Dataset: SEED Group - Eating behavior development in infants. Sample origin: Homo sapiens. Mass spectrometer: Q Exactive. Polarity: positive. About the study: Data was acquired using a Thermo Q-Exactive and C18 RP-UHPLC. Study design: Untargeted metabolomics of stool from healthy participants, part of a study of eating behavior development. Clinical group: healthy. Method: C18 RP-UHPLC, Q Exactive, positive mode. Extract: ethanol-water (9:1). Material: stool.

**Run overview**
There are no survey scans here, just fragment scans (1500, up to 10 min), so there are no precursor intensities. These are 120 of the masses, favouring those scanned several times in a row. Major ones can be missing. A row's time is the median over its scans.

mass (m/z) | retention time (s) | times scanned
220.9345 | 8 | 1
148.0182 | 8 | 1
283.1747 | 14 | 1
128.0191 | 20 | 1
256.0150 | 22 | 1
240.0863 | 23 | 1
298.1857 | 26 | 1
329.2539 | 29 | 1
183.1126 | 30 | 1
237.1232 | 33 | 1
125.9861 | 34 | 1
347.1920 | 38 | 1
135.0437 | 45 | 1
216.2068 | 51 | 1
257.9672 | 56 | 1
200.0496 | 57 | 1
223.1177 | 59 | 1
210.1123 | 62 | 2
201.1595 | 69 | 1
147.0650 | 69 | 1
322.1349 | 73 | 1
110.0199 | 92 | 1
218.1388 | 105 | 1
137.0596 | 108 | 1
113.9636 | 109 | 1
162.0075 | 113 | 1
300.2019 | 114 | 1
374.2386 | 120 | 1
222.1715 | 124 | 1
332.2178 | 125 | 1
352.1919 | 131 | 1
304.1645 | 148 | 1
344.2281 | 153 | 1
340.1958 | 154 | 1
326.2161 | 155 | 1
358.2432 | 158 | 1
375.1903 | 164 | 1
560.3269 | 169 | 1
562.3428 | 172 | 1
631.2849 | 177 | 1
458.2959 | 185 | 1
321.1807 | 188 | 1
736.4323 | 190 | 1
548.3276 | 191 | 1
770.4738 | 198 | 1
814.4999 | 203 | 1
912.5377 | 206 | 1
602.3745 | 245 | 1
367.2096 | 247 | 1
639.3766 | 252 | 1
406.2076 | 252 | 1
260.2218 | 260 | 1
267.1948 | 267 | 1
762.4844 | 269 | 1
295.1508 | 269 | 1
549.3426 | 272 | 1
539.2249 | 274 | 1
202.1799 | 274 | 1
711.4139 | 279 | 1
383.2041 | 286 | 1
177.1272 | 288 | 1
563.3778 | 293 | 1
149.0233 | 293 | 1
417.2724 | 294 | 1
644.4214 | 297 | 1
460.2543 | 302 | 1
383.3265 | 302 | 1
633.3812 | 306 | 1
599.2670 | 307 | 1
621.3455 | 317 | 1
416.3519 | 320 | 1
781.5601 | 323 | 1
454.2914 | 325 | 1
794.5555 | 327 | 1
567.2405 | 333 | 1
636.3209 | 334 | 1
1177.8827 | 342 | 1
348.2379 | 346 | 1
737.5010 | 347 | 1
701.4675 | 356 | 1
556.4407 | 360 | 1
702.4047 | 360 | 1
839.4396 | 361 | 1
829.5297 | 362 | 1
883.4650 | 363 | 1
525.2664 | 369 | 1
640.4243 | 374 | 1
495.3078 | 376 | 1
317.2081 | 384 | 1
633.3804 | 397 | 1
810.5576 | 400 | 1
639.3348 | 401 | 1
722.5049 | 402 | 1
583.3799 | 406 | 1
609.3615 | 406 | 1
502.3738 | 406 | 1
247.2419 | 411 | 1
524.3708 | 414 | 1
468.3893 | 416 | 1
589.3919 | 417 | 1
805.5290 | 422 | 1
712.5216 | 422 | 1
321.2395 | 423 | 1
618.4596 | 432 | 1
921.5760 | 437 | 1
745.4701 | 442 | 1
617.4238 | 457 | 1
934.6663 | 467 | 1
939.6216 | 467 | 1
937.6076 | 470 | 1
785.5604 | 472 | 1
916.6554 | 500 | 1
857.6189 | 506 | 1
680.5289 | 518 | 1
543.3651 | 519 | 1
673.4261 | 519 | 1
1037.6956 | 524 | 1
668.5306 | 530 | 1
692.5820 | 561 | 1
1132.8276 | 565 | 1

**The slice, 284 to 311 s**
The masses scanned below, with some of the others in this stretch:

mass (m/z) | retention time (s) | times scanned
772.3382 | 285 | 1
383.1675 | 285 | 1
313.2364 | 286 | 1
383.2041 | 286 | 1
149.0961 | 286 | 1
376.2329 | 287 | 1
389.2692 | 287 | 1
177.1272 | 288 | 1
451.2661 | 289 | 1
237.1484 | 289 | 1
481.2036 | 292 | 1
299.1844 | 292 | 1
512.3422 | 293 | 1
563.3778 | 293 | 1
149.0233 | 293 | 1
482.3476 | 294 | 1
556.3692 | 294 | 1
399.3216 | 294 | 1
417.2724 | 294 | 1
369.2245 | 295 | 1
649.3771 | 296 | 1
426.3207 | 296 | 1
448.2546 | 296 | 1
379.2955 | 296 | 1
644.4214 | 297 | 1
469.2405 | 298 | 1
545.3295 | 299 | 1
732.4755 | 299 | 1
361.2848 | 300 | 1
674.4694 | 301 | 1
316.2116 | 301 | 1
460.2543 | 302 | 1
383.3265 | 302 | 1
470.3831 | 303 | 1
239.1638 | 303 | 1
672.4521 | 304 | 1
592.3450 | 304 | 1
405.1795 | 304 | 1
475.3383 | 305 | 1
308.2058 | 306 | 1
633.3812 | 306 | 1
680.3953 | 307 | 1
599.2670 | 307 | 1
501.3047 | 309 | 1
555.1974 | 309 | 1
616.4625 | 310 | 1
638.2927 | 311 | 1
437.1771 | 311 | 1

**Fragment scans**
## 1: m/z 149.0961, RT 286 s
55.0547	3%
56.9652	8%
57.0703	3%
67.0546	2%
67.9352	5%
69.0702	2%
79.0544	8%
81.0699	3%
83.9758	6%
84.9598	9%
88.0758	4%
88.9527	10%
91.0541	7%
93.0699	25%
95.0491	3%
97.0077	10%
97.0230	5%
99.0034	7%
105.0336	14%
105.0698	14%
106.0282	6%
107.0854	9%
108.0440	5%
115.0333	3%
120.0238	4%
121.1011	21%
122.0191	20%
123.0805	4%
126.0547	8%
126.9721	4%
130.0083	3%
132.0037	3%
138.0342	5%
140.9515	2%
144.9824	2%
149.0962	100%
Composition C10H13O+; not identified further.

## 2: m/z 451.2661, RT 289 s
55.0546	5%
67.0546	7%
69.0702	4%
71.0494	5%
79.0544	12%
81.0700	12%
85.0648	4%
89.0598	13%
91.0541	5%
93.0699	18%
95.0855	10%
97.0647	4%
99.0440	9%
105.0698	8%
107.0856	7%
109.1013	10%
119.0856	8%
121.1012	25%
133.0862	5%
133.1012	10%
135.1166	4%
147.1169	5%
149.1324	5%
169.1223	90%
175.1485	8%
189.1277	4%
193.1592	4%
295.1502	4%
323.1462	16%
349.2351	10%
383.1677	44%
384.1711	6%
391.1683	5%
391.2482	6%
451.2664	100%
Fragments with one fitting formula: 149.1324 C11H17+, 147.1169 C11H15+, 121.1012 C9H13+, 119.0856 C9H11+, 109.1013 C8H13+, 107.0856 C8H11+, 105.0698 C8H9+, 95.0855 C7H11+, 93.0699 C7H9+, 91.0541 C7H7+, 89.0598 C4H9O2+, 81.0700 C6H9+, 79.0544 C6H7+, 71.0494 C4H7O+, 67.0546 C5H7+, 55.0546 C4H7+. No confident formula. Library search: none.

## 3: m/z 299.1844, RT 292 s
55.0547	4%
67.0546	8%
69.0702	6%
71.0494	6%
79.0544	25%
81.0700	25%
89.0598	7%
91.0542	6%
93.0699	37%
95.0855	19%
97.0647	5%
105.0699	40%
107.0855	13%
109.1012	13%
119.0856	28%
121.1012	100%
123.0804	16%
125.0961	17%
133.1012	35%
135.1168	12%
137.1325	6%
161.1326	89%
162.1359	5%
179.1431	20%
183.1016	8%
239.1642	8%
Ion C16H27O5+, likely [M+H]+ of C16H26O5; structure open.
Peaks:
- 239.1642 C14H23O3+ loss of C2H4O2
- 183.1016 C10H15O3+
- 179.1431 C12H19O+
- 161.1326 C12H17+
- 137.1325 C10H17+
- 135.1168 C10H15+
- 125.0961 C8H13O+
- 123.0804 C8H11O+
- 121.1012 C9H13+
- 119.0856 C9H11+
- 109.1012 C8H13+
- 107.0855 C8H11+
- 105.0699 C8H9+
- 97.0647 C6H9O+
- 95.0855 C7H11+
- 93.0699 C7H9+
- 91.0542 C7H7+
- 89.0598 C4H9O2+
- 81.0700 C6H9+
- 79.0544 C6H7+
- 71.0494 C4H7O+
- 69.0702 C5H9+
- 67.0546 C5H7+
- 55.0547 C4H7+

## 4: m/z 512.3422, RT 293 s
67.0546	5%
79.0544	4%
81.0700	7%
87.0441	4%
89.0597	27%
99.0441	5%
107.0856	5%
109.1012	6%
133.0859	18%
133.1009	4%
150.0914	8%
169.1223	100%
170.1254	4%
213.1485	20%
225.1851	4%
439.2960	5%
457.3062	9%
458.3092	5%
Ion C24H50NO10+, likely [M+NH4]+ of C24H46O10; structure open.
Peaks:
- 458.3092 C24H44NO7+ loss of 3 H2O
- 225.1851 C14H25O2+
- 213.1485 C12H21O3+
- 169.1223 C10H17O2+
- 150.0914 C9H12NO+
- 109.1012 C8H13+
- 107.0856 C8H11+
- 99.0441 C5H7O2+
- 89.0597 C4H9O2+
- 87.0441 C4H7O2+
- 81.0700 C6H9+
- 79.0544 C6H7+
- 67.0546 C5H7+

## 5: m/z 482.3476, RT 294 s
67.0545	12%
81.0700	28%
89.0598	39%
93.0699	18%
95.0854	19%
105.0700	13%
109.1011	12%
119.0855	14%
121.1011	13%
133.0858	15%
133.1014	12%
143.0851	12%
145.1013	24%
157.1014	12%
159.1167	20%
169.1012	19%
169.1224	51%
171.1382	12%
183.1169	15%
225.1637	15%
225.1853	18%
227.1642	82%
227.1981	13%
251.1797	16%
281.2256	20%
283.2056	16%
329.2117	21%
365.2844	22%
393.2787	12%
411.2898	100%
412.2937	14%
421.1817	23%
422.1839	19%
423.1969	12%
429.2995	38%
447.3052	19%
Ion C27H48NO6+, likely [M+NH4]+ of C27H44O6; structure open. Likely class: Steroids and steroid derivatives.
Peaks:
- 429.2995 C27H41O4+ loss of 2 H2O + NH3
- 411.2898 C27H39O3+
- 393.2787 C27H37O2+
- 365.2844 C26H37O+
- 251.1797 C19H23+
- 227.1642 C13H23O3+
- 225.1853 C14H25O2+
- 225.1637 C17H21+
- 183.1169 C14H15+
- 171.1382 C10H19O2+
- 169.1224 C10H17O2+
- 169.1012 C13H13+
- 159.1167 C12H15+
- 157.1014 C12H13+
- 145.1013 C11H13+
- 143.0851 C11H11+
- 121.1011 C9H13+
- 119.0855 C9H11+
- 109.1011 C8H13+
- 105.0700 C8H9+
- 95.0854 C7H11+
- 93.0699 C7H9+
- 81.0700 C6H9+
- 67.0545 C5H7+

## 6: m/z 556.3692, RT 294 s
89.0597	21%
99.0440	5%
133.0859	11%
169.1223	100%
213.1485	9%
Ion C26H54NO11+, likely [M+NH4]+ of C26H50O11; structure open.
Peaks:
- 213.1485 C12H21O3+
- 169.1223 C10H17O2+
- 99.0440 C5H7O2+
- 89.0597 C4H9O2+
Structure candidates for C26H50O11 [M+NH4]+, most likely first:
- C=CCCCCCC(=O)OCCOCCOCCOCCOCCOCCOCCOCCOCCO (in silico) (0.10)
- something else (0.90)

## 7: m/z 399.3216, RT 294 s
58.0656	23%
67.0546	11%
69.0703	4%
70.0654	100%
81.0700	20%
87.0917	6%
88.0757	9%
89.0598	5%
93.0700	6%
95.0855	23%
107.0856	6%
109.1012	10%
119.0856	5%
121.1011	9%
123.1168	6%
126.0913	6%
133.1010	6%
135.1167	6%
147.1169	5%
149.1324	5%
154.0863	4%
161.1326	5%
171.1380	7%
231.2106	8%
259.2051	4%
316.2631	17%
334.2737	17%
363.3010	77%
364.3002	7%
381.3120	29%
Ion C22H43N2O4+, likely [M+H]+ of C22H42N2O4; structure open.
Peaks:
- 381.3120 C22H41N2O3+ loss of H2O
- 363.3010 C22H39N2O2+ loss of 2 H2O
- 334.2737 C21H36NO2+
- 316.2631 C21H34NO+
- 171.1380 C10H19O2+
- 161.1326 C12H17+
- 154.0863 C8H12NO2+
- 149.1324 C11H17+
- 147.1169 C11H15+
- 135.1167 C10H15+
- 126.0913 C7H12NO+
- 123.1168 C9H15+
- 121.1011 C9H13+
- 119.0856 C9H11+
- 109.1012 C8H13+
- 107.0856 C8H11+
- 95.0855 C7H11+
- 93.0700 C7H9+
- 88.0757 C4H10NO+
- 87.0917 C4H11N2+
- 81.0700 C6H9+
- 70.0654 C4H8N+
- 69.0703 C5H9+
- 67.0546 C5H7+
- 58.0656 C3H8N+

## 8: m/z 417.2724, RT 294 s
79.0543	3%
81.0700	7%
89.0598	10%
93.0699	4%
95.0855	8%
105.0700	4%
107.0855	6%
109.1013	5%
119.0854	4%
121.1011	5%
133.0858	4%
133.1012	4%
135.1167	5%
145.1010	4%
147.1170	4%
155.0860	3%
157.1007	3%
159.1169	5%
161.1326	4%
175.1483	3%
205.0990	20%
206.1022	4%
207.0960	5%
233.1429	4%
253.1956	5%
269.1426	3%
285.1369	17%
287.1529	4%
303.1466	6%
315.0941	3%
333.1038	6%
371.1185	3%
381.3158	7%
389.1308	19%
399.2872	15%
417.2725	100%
Ion formula probably C22H38N2NaO4+. This ion alone may not settle the call.
Peaks:
- 417.2725 precursor
- 253.1956 C19H25+
- 175.1483 C13H19+
- 161.1326 C12H17+
- 159.1169 C12H15+
- 157.1007 C12H13+
- 155.0860 C12H11+
- 147.1170 C11H15+
- 145.1010 C11H13+
- 135.1167 C10H15+
- 121.1011 C9H13+
- 119.0854 C9H11+
- 109.1013 C8H13+
- 107.0855 C8H11+
- 105.0700 C8H9+
- 95.0855 C7H11+
- 93.0699 C7H9+
- 81.0700 C6H9+
- 79.0543 C6H7+

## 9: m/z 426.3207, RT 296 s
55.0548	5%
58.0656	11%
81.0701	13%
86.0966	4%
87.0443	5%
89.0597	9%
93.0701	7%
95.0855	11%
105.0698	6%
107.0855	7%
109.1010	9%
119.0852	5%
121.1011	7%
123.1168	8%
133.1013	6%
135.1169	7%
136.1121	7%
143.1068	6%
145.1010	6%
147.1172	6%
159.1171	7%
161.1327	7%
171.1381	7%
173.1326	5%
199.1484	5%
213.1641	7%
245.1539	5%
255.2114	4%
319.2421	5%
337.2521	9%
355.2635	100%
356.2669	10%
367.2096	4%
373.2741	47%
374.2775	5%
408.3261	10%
Composition C24H44NO5+; not identified further.
Peaks:
- 373.2741 C24H37O3+ loss of 2 H2O + NH3
- 355.2635 C24H35O2+
- 337.2521 C24H33O+
- 213.1641 C16H21+
- 199.1484 C15H19+
- 173.1326 C13H17+
- 171.1381 C10H19O2+
- 161.1327 C12H17+
- 159.1171 C12H15+
- 147.1172 C11H15+
- 145.1010 C11H13+
- 143.1068 C8H15O2+
- 135.1169 C10H15+
- 123.1168 C9H15+
- 121.1011 C9H13+
- 119.0852 C9H11+
- 109.1010 C8H13+
- 107.0855 C8H11+
- 105.0698 C8H9+
- 95.0855 C7H11+
- 93.0701 C7H9+
- 87.0443 C4H7O2+
- 81.0701 C6H9+
- 55.0548 C4H7+

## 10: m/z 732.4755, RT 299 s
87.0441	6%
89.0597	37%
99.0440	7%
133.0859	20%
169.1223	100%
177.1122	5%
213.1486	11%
Fragments with one fitting formula: 89.0597 C4H9O2+, 87.0441 C4H7O2+. Possible markers: 89.0597 (polyethylene glycol unit). Formula candidates: C34H70NO15+ 0.14. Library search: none.

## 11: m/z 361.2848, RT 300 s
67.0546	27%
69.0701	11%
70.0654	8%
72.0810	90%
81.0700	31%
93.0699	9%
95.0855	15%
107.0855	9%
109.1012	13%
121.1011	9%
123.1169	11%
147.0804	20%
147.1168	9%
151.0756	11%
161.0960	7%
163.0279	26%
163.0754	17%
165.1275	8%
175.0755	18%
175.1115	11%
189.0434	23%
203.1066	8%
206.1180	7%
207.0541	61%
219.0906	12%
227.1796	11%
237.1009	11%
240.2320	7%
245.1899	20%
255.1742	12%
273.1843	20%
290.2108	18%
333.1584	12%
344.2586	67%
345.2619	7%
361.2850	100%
Composition C22H37N2O2+; not identified further.
Peaks:
- 361.2850 precursor
- 344.2586 C22H34NO2+ loss of NH3
- 290.2108 C18H28NO2+ loss of C4H9N
- 273.1843 C18H25O2+ loss of C4H12N2
- 245.1899 C17H25O+
- 240.2320 C15H30NO+
- 227.1796 C17H23+
- 206.1180 C12H16NO2+
- 203.1066 C13H15O2+
- 175.1115 C12H15O+
- 175.0755 C11H11O2+
- 165.1275 C11H17O+
- 163.0754 C10H11O2+
- 161.0960 C11H13O+
- 151.0756 C9H11O2+
- 147.1168 C11H15+
- 147.0804 C10H11O+
- 123.1169 C9H15+
- 121.1011 C9H13+
- 109.1012 C8H13+
- 107.0855 C8H11+
- 95.0855 C7H11+
- 93.0699 C7H9+
- 81.0700 C6H9+
- 72.0810 C4H10N+
- 70.0654 C4H8N+
- 69.0701 C5H9+
- 67.0546 C5H7+

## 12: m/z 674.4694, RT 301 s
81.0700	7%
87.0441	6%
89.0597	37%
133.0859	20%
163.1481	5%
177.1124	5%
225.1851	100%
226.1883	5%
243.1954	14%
Ion C32H68NO13+, likely [M+NH4]+ of C32H64O13; structure open. Likely class: Fatty Acyls.
Peaks:
- 243.1954 C14H27O3+
- 225.1851 C14H25O2+
- 177.1124 C8H17O4+
- 163.1481 C12H19+
- 89.0597 C4H9O2+
- 87.0441 C4H7O2+
- 81.0700 C6H9+
Structure candidates for C32H64O13 [M+NH4]+, most likely first:
- O=C(CCCCCCCCCCCO)OCCOCCOCCOCCOCCOCCOCCOCCOCCOCCO (in silico) (0.12)
- O=C(O)CCCCCCCCCCCOCCOCCOCCOCCOCCOCCOCCOCCOCCOCCO (in silico) (0.03)
- something else (0.85)

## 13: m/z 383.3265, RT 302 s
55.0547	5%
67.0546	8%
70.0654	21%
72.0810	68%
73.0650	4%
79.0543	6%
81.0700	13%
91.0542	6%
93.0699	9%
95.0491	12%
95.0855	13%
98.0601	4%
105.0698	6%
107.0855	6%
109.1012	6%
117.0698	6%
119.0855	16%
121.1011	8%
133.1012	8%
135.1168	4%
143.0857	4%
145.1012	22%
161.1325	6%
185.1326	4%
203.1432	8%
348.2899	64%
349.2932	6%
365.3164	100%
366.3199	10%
Ion C22H43N2O3+, likely [M+H]+ of C22H42N2O3; structure open.
Peaks:
- 365.3164 C22H41N2O2+ loss of H2O
- 348.2899 C22H38NO2+ loss of H2O + NH3
- 203.1432 C14H19O+
- 185.1326 C14H17+
- 161.1325 C12H17+
- 145.1012 C11H13+
- 143.0857 C11H11+
- 135.1168 C10H15+
- 121.1011 C9H13+
- 119.0855 C9H11+
- 117.0698 C9H9+
- 109.1012 C8H13+
- 107.0855 C8H11+
- 105.0698 C8H9+
- 98.0601 C5H8NO+
- 95.0855 C7H11+
- 95.0491 C6H7O+
- 93.0699 C7H9+
- 91.0542 C7H7+
- 81.0700 C6H9+
- 79.0543 C6H7+
- 73.0650 C4H9O+
- 72.0810 C4H10N+
- 70.0654 C4H8N+
- 67.0546 C5H7+
- 55.0547 C4H7+

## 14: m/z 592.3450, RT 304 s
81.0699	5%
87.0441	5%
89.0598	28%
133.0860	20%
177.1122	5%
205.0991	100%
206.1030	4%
Ion C26H55ClNO11+, likely [M+NH4]+ of C26H51ClO11; structure open.
Peaks:
- 205.0991 C10H18ClO2+
- 177.1122 C8H17O4+
- 89.0598 C4H9O2+
- 87.0441 C4H7O2+
- 81.0699 C6H9+
Structure candidates for C26H51ClO11 [M+NH4]+, most likely first:
- O=C(CCCCCCCCl)OCCOCCOCCOCCOCCOCCOCCOCCOCCO (in silico) (0.21)
- something else (0.79)

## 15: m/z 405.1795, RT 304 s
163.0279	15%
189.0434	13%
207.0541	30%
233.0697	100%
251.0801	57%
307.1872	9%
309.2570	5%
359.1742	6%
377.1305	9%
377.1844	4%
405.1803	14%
Formula candidates: C16H29N4O6S+ 0.22. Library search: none.

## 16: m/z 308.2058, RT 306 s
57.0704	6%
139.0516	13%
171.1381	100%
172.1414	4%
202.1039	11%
Ion C14H30NO6+, likely [M+NH4]+ of C14H26O6; structure open.
Peaks:
- 171.1381 C10H19O2+
- 57.0704 C4H9+
Structure candidates for C14H26O6 [M+NH4]+, most likely first:
- 2-[2-(2-octanoyloxyethoxy)ethoxy]acetic acid, CCCCCCCC(=O)OCCOCCOCC(=O)O (0.49)
- something else (0.51)

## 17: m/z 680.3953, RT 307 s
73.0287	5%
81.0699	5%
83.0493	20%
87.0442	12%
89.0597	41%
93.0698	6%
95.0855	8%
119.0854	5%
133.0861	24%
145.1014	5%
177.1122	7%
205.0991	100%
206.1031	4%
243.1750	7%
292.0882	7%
Fragments with one fitting formula: 119.0854 C9H11+, 95.0855 C7H11+, 93.0698 C7H9+, 89.0597 C4H9O2+, 87.0442 C4H7O2+, 83.0493 C5H7O+, 73.0287 C3H5O2+. Possible markers: 89.0597 (polyethylene glycol unit). No confident formula. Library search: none.

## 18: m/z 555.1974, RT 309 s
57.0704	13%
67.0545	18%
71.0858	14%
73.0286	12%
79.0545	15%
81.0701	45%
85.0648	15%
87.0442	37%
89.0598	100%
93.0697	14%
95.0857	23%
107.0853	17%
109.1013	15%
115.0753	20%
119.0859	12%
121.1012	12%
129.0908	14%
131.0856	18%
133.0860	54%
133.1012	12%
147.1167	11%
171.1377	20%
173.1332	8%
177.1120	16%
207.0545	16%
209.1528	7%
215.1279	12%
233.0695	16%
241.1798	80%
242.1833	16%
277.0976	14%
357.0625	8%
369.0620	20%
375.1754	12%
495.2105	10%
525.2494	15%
Fragments with one fitting formula: 173.1332 C13H17+, 147.1167 C11H15+, 131.0856 C10H11+, 121.1012 C9H13+, 119.0859 C9H11+, 109.1013 C8H13+, 107.0853 C8H11+, 95.0857 C7H11+, 93.0697 C7H9+, 89.0598 C4H9O2+, 87.0442 C4H7O2+, 81.0701 C6H9+, 79.0545 C6H7+, 73.0286 C3H5O2+, 71.0858 C5H11+, 67.0545 C5H7+, 57.0704 C4H9+. Possible markers: 89.0598 (polyethylene glycol unit). Formula candidates: C28H31N2O10+ 0.10. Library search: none.

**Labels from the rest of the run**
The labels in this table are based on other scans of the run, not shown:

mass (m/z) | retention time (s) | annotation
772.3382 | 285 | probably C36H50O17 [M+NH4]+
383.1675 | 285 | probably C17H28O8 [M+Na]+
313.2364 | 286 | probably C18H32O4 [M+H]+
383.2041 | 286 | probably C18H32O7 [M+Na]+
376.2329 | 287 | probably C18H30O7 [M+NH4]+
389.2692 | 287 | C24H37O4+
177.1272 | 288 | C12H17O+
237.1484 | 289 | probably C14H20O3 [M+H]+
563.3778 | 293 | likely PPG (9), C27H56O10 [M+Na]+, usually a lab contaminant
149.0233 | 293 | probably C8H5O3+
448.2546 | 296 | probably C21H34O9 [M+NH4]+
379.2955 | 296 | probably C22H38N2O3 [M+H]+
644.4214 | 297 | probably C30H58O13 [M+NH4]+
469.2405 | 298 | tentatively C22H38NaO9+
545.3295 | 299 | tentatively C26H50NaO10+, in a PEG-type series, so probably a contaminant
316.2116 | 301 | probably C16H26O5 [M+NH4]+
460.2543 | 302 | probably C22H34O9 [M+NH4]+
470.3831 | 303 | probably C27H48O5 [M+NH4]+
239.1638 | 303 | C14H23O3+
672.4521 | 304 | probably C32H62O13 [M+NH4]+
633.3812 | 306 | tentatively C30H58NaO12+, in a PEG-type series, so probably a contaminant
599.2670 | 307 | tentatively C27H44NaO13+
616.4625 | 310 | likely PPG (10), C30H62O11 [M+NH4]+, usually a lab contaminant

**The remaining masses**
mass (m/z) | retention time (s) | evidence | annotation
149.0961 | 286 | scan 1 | probably C10H13O+
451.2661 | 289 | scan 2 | no label
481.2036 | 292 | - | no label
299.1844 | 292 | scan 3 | probably C16H26O5 [M+H]+
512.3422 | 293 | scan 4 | probably C24H46O10 [M+NH4]+
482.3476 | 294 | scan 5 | probably C27H44O6 [M+NH4]+
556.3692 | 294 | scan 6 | probably C26H50O11 [M+NH4]+
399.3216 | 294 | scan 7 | probably C22H42N2O4 [M+H]+
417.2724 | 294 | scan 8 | tentatively C22H38N2NaO4+
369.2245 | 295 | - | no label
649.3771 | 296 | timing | probably [M+Na]+ of the molecule that gives 644.4214 (C30H58O13)
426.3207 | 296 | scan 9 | C24H44NO5+
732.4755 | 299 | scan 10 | no label
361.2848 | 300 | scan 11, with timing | probably [M+H-H2O]+ of the molecule that gives 379.2955 (C22H38N2O3)
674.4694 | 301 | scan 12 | probably C32H64O13 [M+NH4]+
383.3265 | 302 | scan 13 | probably C22H42N2O3 [M+H]+
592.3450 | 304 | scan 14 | probably C26H51ClO11 [M+NH4]+
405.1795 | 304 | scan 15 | no label
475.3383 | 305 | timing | probably [M+Na]+ of the molecule that gives 470.3831 (C27H48O5)
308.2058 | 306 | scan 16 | probably C14H26O6 [M+NH4]+
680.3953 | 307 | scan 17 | no label
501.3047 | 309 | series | likely a PEG-type polymer or detergent, one of a series 44.026 Da apart in neutral mass
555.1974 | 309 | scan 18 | no label
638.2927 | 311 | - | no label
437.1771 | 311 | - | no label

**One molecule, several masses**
- At 296 s, 2 masses probably come from one molecule, C22H38N2O3: 379.2955 [M+H]+ and 361.2848 [M+H-H2O]+.
- At 297 s, 2 masses probably come from one molecule, C30H58O13: 644.4214 [M+NH4]+ and 649.3771 [M+Na]+.
- At 303 s, 2 masses probably come from one molecule, C27H48O5: 470.3831 [M+NH4]+ and 475.3383 [M+Na]+.